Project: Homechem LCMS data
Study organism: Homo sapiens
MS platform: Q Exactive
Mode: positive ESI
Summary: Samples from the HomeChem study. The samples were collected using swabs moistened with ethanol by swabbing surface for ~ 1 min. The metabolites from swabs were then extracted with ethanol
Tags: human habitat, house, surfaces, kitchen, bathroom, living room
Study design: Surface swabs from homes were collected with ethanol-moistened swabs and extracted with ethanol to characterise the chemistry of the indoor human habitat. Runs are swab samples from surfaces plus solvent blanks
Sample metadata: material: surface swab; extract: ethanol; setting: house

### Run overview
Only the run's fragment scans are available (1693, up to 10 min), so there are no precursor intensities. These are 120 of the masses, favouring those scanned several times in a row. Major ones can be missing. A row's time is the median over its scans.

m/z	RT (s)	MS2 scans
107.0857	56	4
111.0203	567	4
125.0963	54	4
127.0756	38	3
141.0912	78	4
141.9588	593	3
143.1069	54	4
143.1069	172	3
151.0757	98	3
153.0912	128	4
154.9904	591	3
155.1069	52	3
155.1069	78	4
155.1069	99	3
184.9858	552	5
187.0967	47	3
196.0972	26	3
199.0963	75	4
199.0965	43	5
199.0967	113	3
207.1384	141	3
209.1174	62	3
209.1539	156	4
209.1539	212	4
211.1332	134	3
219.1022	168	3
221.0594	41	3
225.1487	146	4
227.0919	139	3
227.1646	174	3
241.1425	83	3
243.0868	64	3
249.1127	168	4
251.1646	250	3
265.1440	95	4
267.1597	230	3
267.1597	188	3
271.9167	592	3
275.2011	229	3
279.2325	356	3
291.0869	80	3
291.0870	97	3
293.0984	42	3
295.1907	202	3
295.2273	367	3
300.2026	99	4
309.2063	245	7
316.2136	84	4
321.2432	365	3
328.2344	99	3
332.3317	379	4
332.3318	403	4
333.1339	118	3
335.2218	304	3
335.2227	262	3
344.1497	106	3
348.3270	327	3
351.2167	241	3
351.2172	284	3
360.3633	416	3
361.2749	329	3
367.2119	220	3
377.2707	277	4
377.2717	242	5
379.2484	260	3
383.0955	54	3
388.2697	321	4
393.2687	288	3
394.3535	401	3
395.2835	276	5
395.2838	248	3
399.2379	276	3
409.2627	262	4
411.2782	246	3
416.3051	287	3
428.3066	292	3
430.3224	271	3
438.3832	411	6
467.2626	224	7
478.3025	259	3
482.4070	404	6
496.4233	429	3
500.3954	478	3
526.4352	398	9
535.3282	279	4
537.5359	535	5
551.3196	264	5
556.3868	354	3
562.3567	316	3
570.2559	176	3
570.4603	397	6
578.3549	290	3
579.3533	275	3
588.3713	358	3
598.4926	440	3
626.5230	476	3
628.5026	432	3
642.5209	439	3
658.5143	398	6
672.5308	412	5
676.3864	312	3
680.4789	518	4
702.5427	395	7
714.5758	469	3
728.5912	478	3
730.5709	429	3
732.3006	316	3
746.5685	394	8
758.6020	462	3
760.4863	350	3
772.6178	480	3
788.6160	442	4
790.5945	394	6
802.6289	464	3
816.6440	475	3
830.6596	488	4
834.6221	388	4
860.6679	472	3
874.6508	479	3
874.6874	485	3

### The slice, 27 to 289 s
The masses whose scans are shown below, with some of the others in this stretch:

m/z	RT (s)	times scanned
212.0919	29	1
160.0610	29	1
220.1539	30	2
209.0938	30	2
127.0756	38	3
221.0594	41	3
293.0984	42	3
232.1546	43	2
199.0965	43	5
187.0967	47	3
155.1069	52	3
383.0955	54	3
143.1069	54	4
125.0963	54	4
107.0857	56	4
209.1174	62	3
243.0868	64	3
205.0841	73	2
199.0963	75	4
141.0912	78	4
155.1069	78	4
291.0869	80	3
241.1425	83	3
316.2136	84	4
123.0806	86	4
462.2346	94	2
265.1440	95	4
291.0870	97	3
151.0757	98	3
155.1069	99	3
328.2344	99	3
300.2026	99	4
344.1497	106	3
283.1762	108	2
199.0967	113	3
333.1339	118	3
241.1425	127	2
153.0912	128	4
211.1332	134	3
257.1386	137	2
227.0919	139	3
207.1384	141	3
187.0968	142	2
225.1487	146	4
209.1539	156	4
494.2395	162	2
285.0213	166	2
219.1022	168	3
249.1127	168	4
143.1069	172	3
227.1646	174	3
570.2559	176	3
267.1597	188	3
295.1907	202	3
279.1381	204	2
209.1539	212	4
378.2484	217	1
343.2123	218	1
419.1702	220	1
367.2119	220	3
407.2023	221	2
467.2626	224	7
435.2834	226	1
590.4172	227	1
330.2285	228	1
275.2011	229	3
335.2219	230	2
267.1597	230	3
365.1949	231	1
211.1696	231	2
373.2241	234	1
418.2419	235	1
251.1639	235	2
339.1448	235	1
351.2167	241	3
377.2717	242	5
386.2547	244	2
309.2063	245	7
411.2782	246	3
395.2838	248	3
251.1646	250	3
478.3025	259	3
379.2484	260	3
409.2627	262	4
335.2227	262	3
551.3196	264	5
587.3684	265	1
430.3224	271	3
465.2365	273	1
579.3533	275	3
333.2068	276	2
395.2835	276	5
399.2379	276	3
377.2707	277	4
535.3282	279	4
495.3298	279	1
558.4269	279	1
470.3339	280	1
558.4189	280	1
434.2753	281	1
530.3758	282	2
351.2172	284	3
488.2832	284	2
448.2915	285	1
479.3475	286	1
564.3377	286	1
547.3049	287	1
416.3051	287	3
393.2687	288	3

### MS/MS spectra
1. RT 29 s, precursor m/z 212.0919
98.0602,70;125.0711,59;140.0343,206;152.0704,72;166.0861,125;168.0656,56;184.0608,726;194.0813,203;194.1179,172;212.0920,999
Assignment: Best ion formula, uncertain: C10H14NO4+. Confidence 0.88.
Peak formulas, by exact mass:
  212.0920 C10H14NO4+ (precursor)
  194.0813 C10H12NO3+ loss of H2O
  184.0608 C8H10NO4+ loss of C2H4
  168.0656 C8H10NO3+ loss of C2H4O
  166.0861 C9H12NO2+ loss of CH2O2
  152.0704 C8H10NO2+ loss of C2H4O2
  140.0343 C6H6NO3+ loss of C4H8O
  98.0602 C5H8NO+ loss of C5H6O3

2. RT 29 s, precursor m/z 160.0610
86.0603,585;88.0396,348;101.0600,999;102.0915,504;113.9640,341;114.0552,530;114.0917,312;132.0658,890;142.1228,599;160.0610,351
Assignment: Composition C6H10NO4+; not identified further. Confidence 0.99.
Peak formulas, by exact mass:
  160.0610 C6H10NO4+ (precursor)
  132.0658 C5H10NO3+ loss of CO
  114.0552 C5H8NO2+ loss of CH2O2
  101.0600 C5H9O2+ loss of CHNO2
  88.0396 C3H6NO2+ loss of C3H4O2
  86.0603 C4H8NO+ loss of C2H2O3

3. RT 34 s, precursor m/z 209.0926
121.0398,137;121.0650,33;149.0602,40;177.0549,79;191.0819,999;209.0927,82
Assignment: Best ion formula, uncertain: C10H13N2O3+. Confidence 0.56.
Peak formulas, by exact mass:
  209.0927 C10H13N2O3+ (precursor)
  191.0819 C10H11N2O2+ loss of H2O
  149.0602 C9H9O2+ loss of CH4N2O
  121.0398 C6H5N2O+ loss of C4H8O2

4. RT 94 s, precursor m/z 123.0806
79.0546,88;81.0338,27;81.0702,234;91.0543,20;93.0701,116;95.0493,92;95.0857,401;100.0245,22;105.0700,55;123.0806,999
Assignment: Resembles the [M+H]+ spectrum of Benzyl alcohol (OCc1ccccc1, m/z 109.0648); the precursor differs by +CH2. So [M+H]+ of C8H10O. Reads as one more CH2 (methylated form or homolog). The scaffold is a hypothesis.
Peak formulas, by exact mass:
  123.0806 C8H11O+ (precursor)
  105.0700 C8H9+ loss of H2O
  95.0857 C7H11+ loss of CO
  95.0493 C6H7O+ loss of C2H4
  93.0701 C7H9+ loss of CH2O
  91.0543 C7H7+ loss of CH4O
  81.0702 C6H9+ loss of C2H2O
  79.0546 C6H7+ loss of C2H4O

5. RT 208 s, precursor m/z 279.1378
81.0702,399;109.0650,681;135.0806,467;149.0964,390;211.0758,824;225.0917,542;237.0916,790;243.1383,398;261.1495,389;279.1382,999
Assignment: Best ion formula, uncertain: C19H19O2+. Confidence 0.56.
Ranked candidates:
  5% Oc1ccc2cc1Oc1ccc(cc1)CCC(O)CCC=C2 as [M+H-H2O]+ (in silico)
  4% Oc1ccc2cc1Oc1ccc(cc1)CCC=CC=CC2 as [M+H]+
  3% Oc1ccc2cc1Oc1ccc(cc1)CCC=CC(O)CC2 as [M+H-H2O]+
  88% something else
Peak formulas, by exact mass:
  279.1382 C19H19O2+ (precursor)
  237.0916 C16H13O2+ loss of C3H6
  225.0917 C15H13O2+ loss of C4H6
  211.0758 C14H11O2+ loss of C5H8
  149.0964 C10H13O+ loss of C9H6O
  109.0650 C7H9O+ loss of C12H10O
  81.0702 C6H9+ loss of C13H10O2

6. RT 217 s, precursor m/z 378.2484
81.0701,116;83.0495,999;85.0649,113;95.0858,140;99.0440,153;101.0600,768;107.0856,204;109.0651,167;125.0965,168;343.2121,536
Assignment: Likely formula C18H32O7 ([M+NH4]+, ion C18H36NO7+). Confidence 0.81.
Peak formulas, by exact mass:
  343.2121 C18H31O6+ loss of H2O + NH3
  109.0651 C7H9O+
  107.0856 C8H11+
  101.0600 C5H9O2+
  99.0440 C5H7O2+
  95.0858 C7H11+
  85.0649 C5H9O+
  83.0495 C5H7O+
  81.0701 C6H9+

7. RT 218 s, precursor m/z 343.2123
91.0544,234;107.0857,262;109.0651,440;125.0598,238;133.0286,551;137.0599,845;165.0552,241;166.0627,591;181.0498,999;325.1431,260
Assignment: Elutes with scan 6, and the two masses fit one molecule, C18H32O7, as [M+NH4]+ there and [M+H-H2O]+ here. The ion is then C18H31O6+.
Peak formulas, by exact mass:
  181.0498 C9H9O4+
  166.0627 C9H10O3+•
  165.0552 C9H9O3+
  137.0599 C8H9O2+
  133.0286 C8H5O2+
  125.0598 C7H9O2+
  109.0651 C7H9O+
  107.0857 C8H11+
  91.0544 C7H7+

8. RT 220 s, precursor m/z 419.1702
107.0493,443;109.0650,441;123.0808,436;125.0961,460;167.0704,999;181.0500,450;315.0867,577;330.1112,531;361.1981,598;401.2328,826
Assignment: Tentatively syringaresinol, COc1cc(C2OCC3C(c4cc(OC)c(O)c(OC)c4)OCC23)cc(OC)c1O (C22H26O8, [M+H]+). Confidence 0.58. Class: Furanoid lignans.
Ranked candidates for C22H26O8 [M+H]+:
  58% syringaresinol, COc1cc(C2OCC3C(c4cc(OC)c(O)c(OC)c4)OCC23)cc(OC)c1O
  42% something else
Peak formulas, by exact mass:
  330.1112 C18H18O6+•
  315.0867 C17H15O6+ loss of C5H12O2
  181.0500 C9H9O4+
  167.0704 C9H11O3+
  123.0808 C8H11O+
  109.0650 C7H9O+
  107.0493 C7H7O+

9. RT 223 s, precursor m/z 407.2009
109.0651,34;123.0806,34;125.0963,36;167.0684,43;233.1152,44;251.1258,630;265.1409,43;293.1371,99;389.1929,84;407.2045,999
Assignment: Fragments with one fitting formula: 123.0806 C8H11O+, 109.0651 C7H9O+. Candidate ion formulas, none certain: C15H32N2NaO9+, score 0.13.

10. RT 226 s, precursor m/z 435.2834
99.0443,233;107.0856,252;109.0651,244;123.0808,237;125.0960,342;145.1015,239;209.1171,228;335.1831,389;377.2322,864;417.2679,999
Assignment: Fragments with one fitting formula: 145.1015 C11H13+, 123.0808 C8H11O+, 109.0651 C7H9O+, 107.0856 C8H11+, 99.0443 C5H7O2+.

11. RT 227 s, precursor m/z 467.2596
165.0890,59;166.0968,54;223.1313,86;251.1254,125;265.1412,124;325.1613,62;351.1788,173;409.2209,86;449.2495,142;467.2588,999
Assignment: Neutral losses: H2O to 449.2495.

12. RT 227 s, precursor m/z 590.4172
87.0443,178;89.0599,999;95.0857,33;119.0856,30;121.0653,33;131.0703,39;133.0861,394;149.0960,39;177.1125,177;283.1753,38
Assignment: Fragments with one fitting formula: 133.0861 C6H13O3+, 89.0599 C4H9O2+, 87.0443 C4H7O2+.

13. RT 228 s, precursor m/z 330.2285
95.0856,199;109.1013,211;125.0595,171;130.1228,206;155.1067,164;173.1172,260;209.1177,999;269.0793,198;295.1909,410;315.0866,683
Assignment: Best ion formula, uncertain: C17H32NO5+. Confidence 0.79.
Peak formulas, by exact mass:
  295.1909 C17H27O4+ loss of H2O + NH3
  173.1172 C9H17O3+ loss of C8H15NO2
  155.1067 C9H15O2+ loss of C8H17NO3
  125.0595 C7H9O2+
  109.1013 C8H13+
  95.0856 C7H11+

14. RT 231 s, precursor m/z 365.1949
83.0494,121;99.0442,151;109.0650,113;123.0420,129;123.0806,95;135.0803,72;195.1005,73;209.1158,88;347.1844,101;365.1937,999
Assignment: Best ion formula, uncertain: C18H30NaO6+. A better scan would help confirm this. Confidence 0.81.
Peak formulas, by exact mass:
  365.1937 C18H30NaO6+ (precursor)
  347.1844 C18H28NaO5+ loss of H2O
  209.1158 C10H18NaO3+ loss of C8H12O3
  123.0806 C8H11O+
  123.0420 C5H8NaO2+
  109.0650 C7H9O+
  99.0442 C5H7O2+
  83.0494 C5H7O+

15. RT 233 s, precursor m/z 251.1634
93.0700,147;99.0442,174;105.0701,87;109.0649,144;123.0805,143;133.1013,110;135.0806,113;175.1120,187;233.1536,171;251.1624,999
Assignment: Neutral losses: H2O to 233.1536. Fragments with one fitting formula: 133.1013 C10H13+, 123.0805 C8H11O+, 109.0649 C7H9O+, 105.0701 C8H9+, 99.0442 C5H7O2+, 93.0700 C7H9+.

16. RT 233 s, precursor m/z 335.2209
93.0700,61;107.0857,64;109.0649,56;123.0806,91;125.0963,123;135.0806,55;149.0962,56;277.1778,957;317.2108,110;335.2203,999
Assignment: Best ion formula, uncertain: C20H31O4+. A better scan would help confirm this.

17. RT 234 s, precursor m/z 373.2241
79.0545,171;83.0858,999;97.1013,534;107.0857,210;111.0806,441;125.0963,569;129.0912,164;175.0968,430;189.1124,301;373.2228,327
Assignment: Best ion formula, uncertain: C19H33O7+. A better scan would help confirm this. Confidence 0.83.
Peak formulas, by exact mass:
  373.2228 C19H33O7+ (precursor)
  189.1124 C9H17O4+ loss of C10H16O3
  175.0968 C8H15O4+ loss of C11H18O3
  129.0912 C7H13O2+
  111.0806 C7H11O+
  107.0857 C8H11+
  97.1013 C7H13+
  83.0858 C6H11+
  79.0545 C6H7+

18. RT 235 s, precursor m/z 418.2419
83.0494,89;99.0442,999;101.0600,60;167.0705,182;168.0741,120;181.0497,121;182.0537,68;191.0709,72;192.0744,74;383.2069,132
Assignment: Fragments with one fitting formula: 101.0600 C5H9O2+, 99.0442 C5H7O2+, 83.0494 C5H7O+.

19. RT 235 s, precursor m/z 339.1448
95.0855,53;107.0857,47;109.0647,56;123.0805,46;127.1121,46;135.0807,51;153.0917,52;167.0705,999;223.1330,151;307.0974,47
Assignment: Best ion formula, uncertain: C17H23O7+. This spectrum alone may not be enough to confirm it. Confidence 0.65.
Peak formulas, by exact mass:
  223.1330 C13H19O3+ loss of C4H4O4
  167.0705 C9H11O3+ loss of C8H12O4
  153.0917 C9H13O2+ loss of C8H10O5
  127.1121 C8H15O+
  123.0805 C8H11O+
  109.0647 C7H9O+
  107.0857 C8H11+
  95.0855 C7H11+

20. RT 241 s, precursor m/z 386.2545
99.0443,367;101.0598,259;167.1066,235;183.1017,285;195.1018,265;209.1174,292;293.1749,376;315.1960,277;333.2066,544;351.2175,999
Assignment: Best ion formula, uncertain: C20H36NO6+. Confidence 0.85.
Peak formulas, by exact mass:
  351.2175 C20H31O5+ loss of H2O + NH3
  333.2066 C20H29O4+ loss of 2 H2O + NH3
  315.1960 C20H27O3+
  293.1749 C17H25O4+
  209.1174 C12H17O3+ loss of C8H19NO3
  195.1018 C11H15O3+ loss of C9H21NO3
  183.1017 C10H15O3+
  167.1066 C10H15O2+
  101.0598 C5H9O2+
  99.0443 C5H7O2+

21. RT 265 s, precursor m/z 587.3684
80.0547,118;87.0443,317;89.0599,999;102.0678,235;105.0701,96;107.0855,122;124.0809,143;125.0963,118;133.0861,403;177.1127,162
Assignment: Fragments with one fitting formula: 133.0861 C6H13O3+, 107.0855 C8H11+, 105.0701 C8H9+, 89.0599 C4H9O2+, 87.0443 C4H7O2+.

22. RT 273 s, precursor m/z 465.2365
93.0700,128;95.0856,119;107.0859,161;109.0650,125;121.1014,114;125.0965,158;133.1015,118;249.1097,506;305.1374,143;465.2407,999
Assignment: Fragments with one fitting formula: 133.1015 C10H13+, 121.1014 C9H13+, 109.0650 C7H9O+, 107.0859 C8H11+, 95.0856 C7H11+, 93.0700 C7H9+. Candidate ion formulas, none certain: C25H34N2NaO5+, score 0.10; C23H37N4O2S2+, score 0.09.

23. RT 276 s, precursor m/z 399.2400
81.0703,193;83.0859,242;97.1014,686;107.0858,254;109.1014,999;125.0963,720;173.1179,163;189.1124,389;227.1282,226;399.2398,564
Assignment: Likely formula C21H34O7 ([M+H]+, ion C21H35O7+). Confidence 0.73.
Peak formulas, by exact mass:
  399.2398 C21H35O7+ (precursor)
  227.1282 C12H19O4+ loss of C9H16O3
  189.1124 C9H17O4+
  173.1179 C9H17O3+
  109.1014 C8H13+
  107.0858 C8H11+
  97.1014 C7H13+
  83.0859 C6H11+
  81.0703 C6H9+

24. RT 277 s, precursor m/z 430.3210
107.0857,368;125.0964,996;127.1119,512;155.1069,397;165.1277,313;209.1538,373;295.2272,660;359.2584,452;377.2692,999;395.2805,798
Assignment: Fragments with one fitting formula: 165.1277 C11H17O+, 155.1069 C9H15O2+, 127.1119 C8H15O+, 107.0857 C8H11+.

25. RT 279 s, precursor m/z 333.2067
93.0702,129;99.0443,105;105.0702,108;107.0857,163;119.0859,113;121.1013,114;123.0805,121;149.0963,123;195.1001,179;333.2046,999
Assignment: Composition C20H29O4+; not identified further. Confidence 0.93.
Peak formulas, by exact mass:
  333.2046 C20H29O4+ (precursor)
  149.0963 C10H13O+ loss of C10H16O3
  123.0805 C8H11O+
  121.1013 C9H13+
  119.0859 C9H11+
  107.0857 C8H11+
  105.0702 C8H9+
  99.0443 C5H7O2+
  93.0702 C7H9+

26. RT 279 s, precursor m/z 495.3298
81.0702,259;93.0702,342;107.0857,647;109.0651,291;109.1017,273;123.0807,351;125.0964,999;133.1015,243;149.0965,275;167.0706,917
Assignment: Fragments with one fitting formula: 167.0706 C9H11O3+, 149.0965 C10H13O+, 133.1015 C10H13+, 123.0807 C8H11O+, 109.1017 C8H13+, 109.0651 C7H9O+, 107.0857 C8H11+, 93.0702 C7H9+, 81.0702 C6H9+. Candidate ion formulas, none certain: C23H47N2O9+, score 0.13.

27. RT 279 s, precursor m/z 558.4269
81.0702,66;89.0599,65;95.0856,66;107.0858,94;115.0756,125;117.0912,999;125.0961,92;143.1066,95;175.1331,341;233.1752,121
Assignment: Fragments with one fitting formula: 143.1066 C8H15O2+, 117.0912 C6H13O2+, 115.0756 C6H11O2+, 107.0858 C8H11+, 95.0856 C7H11+, 89.0599 C4H9O2+, 81.0702 C6H9+. Candidate ion formulas, none certain: C33H56N3O4+, score 0.39.

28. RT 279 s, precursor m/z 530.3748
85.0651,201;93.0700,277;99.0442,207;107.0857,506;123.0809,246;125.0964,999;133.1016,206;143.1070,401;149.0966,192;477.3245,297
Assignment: Fragments with one fitting formula: 149.0966 C10H13O+, 143.1070 C8H15O2+, 133.1016 C10H13+, 123.0809 C8H11O+, 107.0857 C8H11+, 99.0442 C5H7O2+, 93.0700 C7H9+, 85.0651 C5H9O+. Candidate ion formulas, none certain: C34H48N3O2+, score 0.10.

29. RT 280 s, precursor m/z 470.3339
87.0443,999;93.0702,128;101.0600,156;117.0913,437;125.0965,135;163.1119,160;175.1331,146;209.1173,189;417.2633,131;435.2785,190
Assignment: Likely formula C22H44O9 ([M+NH4]+, ion C22H48NO9+). A better scan would help confirm this. Confidence 0.85.
Peak formulas, by exact mass:
  209.1173 C12H17O3+
  175.1331 C9H19O3+
  163.1119 C11H15O+
  117.0913 C6H13O2+
  101.0600 C5H9O2+
  93.0702 C7H9+
  87.0443 C4H7O2+

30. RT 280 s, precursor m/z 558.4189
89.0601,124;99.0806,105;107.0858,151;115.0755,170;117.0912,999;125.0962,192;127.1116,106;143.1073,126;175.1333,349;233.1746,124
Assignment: Fragments with one fitting formula: 143.1073 C8H15O2+, 127.1116 C8H15O+, 117.0912 C6H13O2+, 115.0755 C6H11O2+, 107.0858 C8H11+, 99.0806 C6H11O+, 89.0601 C4H9O2+. Candidate ion formulas, none certain: C31H60NO5S+, score 0.10.

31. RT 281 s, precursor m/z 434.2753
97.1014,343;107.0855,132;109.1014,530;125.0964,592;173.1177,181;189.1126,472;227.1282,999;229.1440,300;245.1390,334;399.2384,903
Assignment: Likely formula C21H36O8 ([M+NH4]+, ion C21H40NO8+). Confidence 0.98.
Peak formulas, by exact mass:
  399.2384 C21H35O7+ loss of H2O + NH3
  245.1390 C12H21O5+ loss of C9H19NO3
  229.1440 C12H21O4+
  227.1282 C12H19O4+
  189.1126 C9H17O4+
  173.1177 C9H17O3+
  109.1014 C8H13+
  107.0855 C8H11+
  97.1014 C7H13+

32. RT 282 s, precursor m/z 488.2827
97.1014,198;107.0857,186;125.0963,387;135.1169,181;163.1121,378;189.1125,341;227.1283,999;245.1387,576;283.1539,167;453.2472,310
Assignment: Fragments with one fitting formula: 163.1121 C11H15O+, 135.1169 C10H15+, 107.0857 C8H11+, 97.1014 C7H13+.

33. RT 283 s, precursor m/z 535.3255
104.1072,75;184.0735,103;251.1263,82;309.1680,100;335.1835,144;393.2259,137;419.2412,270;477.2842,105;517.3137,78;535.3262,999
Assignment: Neutral losses: H2O to 517.3137. Fragments with one fitting formula: 104.1072 C5H14NO+.

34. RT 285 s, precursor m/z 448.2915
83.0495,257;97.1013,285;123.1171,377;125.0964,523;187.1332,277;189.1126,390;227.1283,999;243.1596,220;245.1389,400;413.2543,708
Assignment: Best ion formula, uncertain: C22H42NO8+.
Peak formulas, by exact mass:
  413.2543 C22H37O7+ loss of H2O + NH3
  245.1389 C12H21O5+
  243.1596 C13H23O4+
  227.1283 C12H19O4+
  189.1126 C9H17O4+
  187.1332 C10H19O3+
  123.1171 C9H15+
  97.1013 C7H13+
  83.0495 C5H7O+

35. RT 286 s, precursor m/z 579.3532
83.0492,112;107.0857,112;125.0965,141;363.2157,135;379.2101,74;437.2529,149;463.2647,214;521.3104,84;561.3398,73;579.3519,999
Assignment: Fragments with one fitting formula: 107.0857 C8H11+, 83.0492 C5H7O+.

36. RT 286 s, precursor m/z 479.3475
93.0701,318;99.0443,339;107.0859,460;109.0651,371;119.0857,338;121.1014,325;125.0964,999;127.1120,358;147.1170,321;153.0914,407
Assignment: Fragments with one fitting formula: 153.0914 C9H13O2+, 147.1170 C11H15+, 127.1120 C8H15O+, 121.1014 C9H13+, 119.0857 C9H11+, 109.0651 C7H9O+, 107.0859 C8H11+, 99.0443 C5H7O2+, 93.0701 C7H9+. Candidate ion formulas, none certain: C27H47N2O5+, score 0.31.

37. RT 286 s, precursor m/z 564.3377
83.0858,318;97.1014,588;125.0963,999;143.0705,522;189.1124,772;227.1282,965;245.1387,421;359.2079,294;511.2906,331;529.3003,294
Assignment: Best ion formula, uncertain: C27H50NO11+.
Peak formulas, by exact mass:
  529.3003 C27H45O10+ loss of H2O + NH3
  511.2906 C27H43O9+ loss of 2 H2O + NH3
  359.2079 C18H31O7+
  245.1387 C12H21O5+
  227.1282 C12H19O4+
  189.1124 C9H17O4+
  143.0705 C7H11O3+
  97.1014 C7H13+
  83.0858 C6H11+

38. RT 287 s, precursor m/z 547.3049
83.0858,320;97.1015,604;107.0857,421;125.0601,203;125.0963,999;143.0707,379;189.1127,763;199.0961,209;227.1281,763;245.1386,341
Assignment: Candidate ion formulas, none certain: C27H48O9P+, score 0.71; C26H47N2O8S+, score 0.25. If right, neutral C27H47O9P, [M+H]+. Under C27H48O9P+: fragment formulas: 245.1386 C12H21O5+, 227.1281 C12H19O4+, 199.0961 C10H15O4+, 189.1127 C9H17O4+, 143.0707 C7H11O3+, 125.0601 C7H9O2+, 107.0857 C8H11+, 97.1015 C7H13+, 83.0858 C6H11+.

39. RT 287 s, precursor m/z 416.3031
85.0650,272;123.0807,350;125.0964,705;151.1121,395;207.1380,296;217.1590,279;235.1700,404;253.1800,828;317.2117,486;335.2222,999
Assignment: Fragments with one fitting formula: 151.1121 C10H15O+, 123.0807 C8H11O+, 85.0650 C5H9O+.

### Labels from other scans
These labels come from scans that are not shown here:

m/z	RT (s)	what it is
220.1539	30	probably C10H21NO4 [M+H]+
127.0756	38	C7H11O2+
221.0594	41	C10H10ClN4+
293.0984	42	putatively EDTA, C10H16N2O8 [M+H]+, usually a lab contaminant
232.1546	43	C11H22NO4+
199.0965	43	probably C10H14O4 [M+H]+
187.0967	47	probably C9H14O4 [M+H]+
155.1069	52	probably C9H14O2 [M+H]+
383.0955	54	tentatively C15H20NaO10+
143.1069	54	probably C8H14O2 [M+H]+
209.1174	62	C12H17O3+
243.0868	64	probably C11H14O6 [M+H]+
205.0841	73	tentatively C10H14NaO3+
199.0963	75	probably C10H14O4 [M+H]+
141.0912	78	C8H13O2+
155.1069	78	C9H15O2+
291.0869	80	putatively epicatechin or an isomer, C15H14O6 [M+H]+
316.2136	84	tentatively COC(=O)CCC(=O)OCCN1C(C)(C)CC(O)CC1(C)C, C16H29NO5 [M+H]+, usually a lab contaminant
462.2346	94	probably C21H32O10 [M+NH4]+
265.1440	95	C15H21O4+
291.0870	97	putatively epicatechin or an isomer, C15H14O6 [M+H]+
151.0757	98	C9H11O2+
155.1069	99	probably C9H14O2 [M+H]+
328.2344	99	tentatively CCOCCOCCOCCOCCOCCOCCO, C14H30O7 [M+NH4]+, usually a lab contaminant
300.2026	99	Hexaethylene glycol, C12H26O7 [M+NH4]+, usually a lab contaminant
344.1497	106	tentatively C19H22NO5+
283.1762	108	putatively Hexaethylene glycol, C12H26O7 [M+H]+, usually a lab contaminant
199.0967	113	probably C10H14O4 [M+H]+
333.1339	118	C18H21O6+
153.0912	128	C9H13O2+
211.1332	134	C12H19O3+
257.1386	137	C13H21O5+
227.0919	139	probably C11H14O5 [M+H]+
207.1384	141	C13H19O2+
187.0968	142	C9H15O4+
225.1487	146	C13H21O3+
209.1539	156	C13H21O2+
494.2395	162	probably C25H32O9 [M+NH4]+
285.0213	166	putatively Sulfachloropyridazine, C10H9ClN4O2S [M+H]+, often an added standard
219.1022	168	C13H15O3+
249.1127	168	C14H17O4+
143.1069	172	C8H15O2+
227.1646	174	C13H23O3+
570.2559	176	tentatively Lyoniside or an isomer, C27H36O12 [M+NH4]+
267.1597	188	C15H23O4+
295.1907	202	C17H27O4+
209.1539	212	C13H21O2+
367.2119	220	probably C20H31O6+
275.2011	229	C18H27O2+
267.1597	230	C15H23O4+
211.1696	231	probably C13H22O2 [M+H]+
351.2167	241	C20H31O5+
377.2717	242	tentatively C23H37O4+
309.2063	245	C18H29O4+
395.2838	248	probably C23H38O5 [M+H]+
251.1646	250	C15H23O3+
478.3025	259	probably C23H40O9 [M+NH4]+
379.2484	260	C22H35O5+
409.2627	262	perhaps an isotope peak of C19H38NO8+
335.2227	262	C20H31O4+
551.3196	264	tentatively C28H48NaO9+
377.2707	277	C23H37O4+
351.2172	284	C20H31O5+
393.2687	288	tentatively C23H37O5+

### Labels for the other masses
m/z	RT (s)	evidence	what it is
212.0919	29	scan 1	tentatively C10H14NO4+
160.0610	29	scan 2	C6H10NO4+
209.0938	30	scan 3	tentatively C10H13N2O3+
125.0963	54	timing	probably [M+H-H2O]+ of the molecule that gives 143.1069 (C8H14O2)
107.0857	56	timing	probably [M+H-2H2O]+ of the molecule that gives 143.1069 (C8H14O2)
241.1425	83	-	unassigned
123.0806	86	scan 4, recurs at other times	probably C8H10O [M+H]+ (perhaps background, or a peak's tail)
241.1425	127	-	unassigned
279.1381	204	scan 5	tentatively C19H19O2+
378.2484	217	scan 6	probably C18H32O7 [M+NH4]+
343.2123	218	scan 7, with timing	probably [M+H-H2O]+ of the molecule that gives 378.2484 (C18H32O7)
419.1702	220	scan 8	tentatively syringaresinol, C22H26O8 [M+H]+
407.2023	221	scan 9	unassigned
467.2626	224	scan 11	unassigned
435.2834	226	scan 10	unassigned
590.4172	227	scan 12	unassigned
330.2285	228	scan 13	tentatively C17H32NO5+
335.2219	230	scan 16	tentatively C20H31O4+
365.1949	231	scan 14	tentatively C18H30NaO6+
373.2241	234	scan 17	tentatively C19H33O7+
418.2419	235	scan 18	unassigned
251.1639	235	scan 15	unassigned
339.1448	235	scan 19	tentatively C17H23O7+
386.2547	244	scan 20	tentatively C20H36NO6+
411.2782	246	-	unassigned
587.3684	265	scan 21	unassigned
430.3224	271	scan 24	unassigned
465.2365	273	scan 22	unassigned
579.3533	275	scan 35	unassigned
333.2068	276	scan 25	C20H29O4+
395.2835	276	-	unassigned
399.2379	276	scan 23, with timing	probably [M+H-H2O]+ of the molecule that gives 434.2753 (C21H36O8)
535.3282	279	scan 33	unassigned
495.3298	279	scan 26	unassigned
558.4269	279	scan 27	unassigned
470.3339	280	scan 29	probably C22H44O9 [M+NH4]+
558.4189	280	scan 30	unassigned
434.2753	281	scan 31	probably C21H36O8 [M+NH4]+
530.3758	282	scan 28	unassigned
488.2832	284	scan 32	unassigned
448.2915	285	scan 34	tentatively C22H42NO8+
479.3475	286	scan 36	unassigned
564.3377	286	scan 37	tentatively C27H50NO11+
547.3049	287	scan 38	unassigned
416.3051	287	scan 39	unassigned

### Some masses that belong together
- At 54 s, 3 masses probably come from one molecule, C8H14O2: 143.1069 [M+H]+, 125.0963 [M+H-H2O]+ and 107.0857 [M+H-2H2O]+.
- At 217 s, 2 masses probably come from one molecule, C18H32O7: 378.2484 [M+NH4]+ and 343.2123 [M+H-H2O]+.
- At 281 s, 2 masses probably come from one molecule, C21H36O8: 434.2753 [M+NH4]+ and 399.2379 [M+H-H2O]+.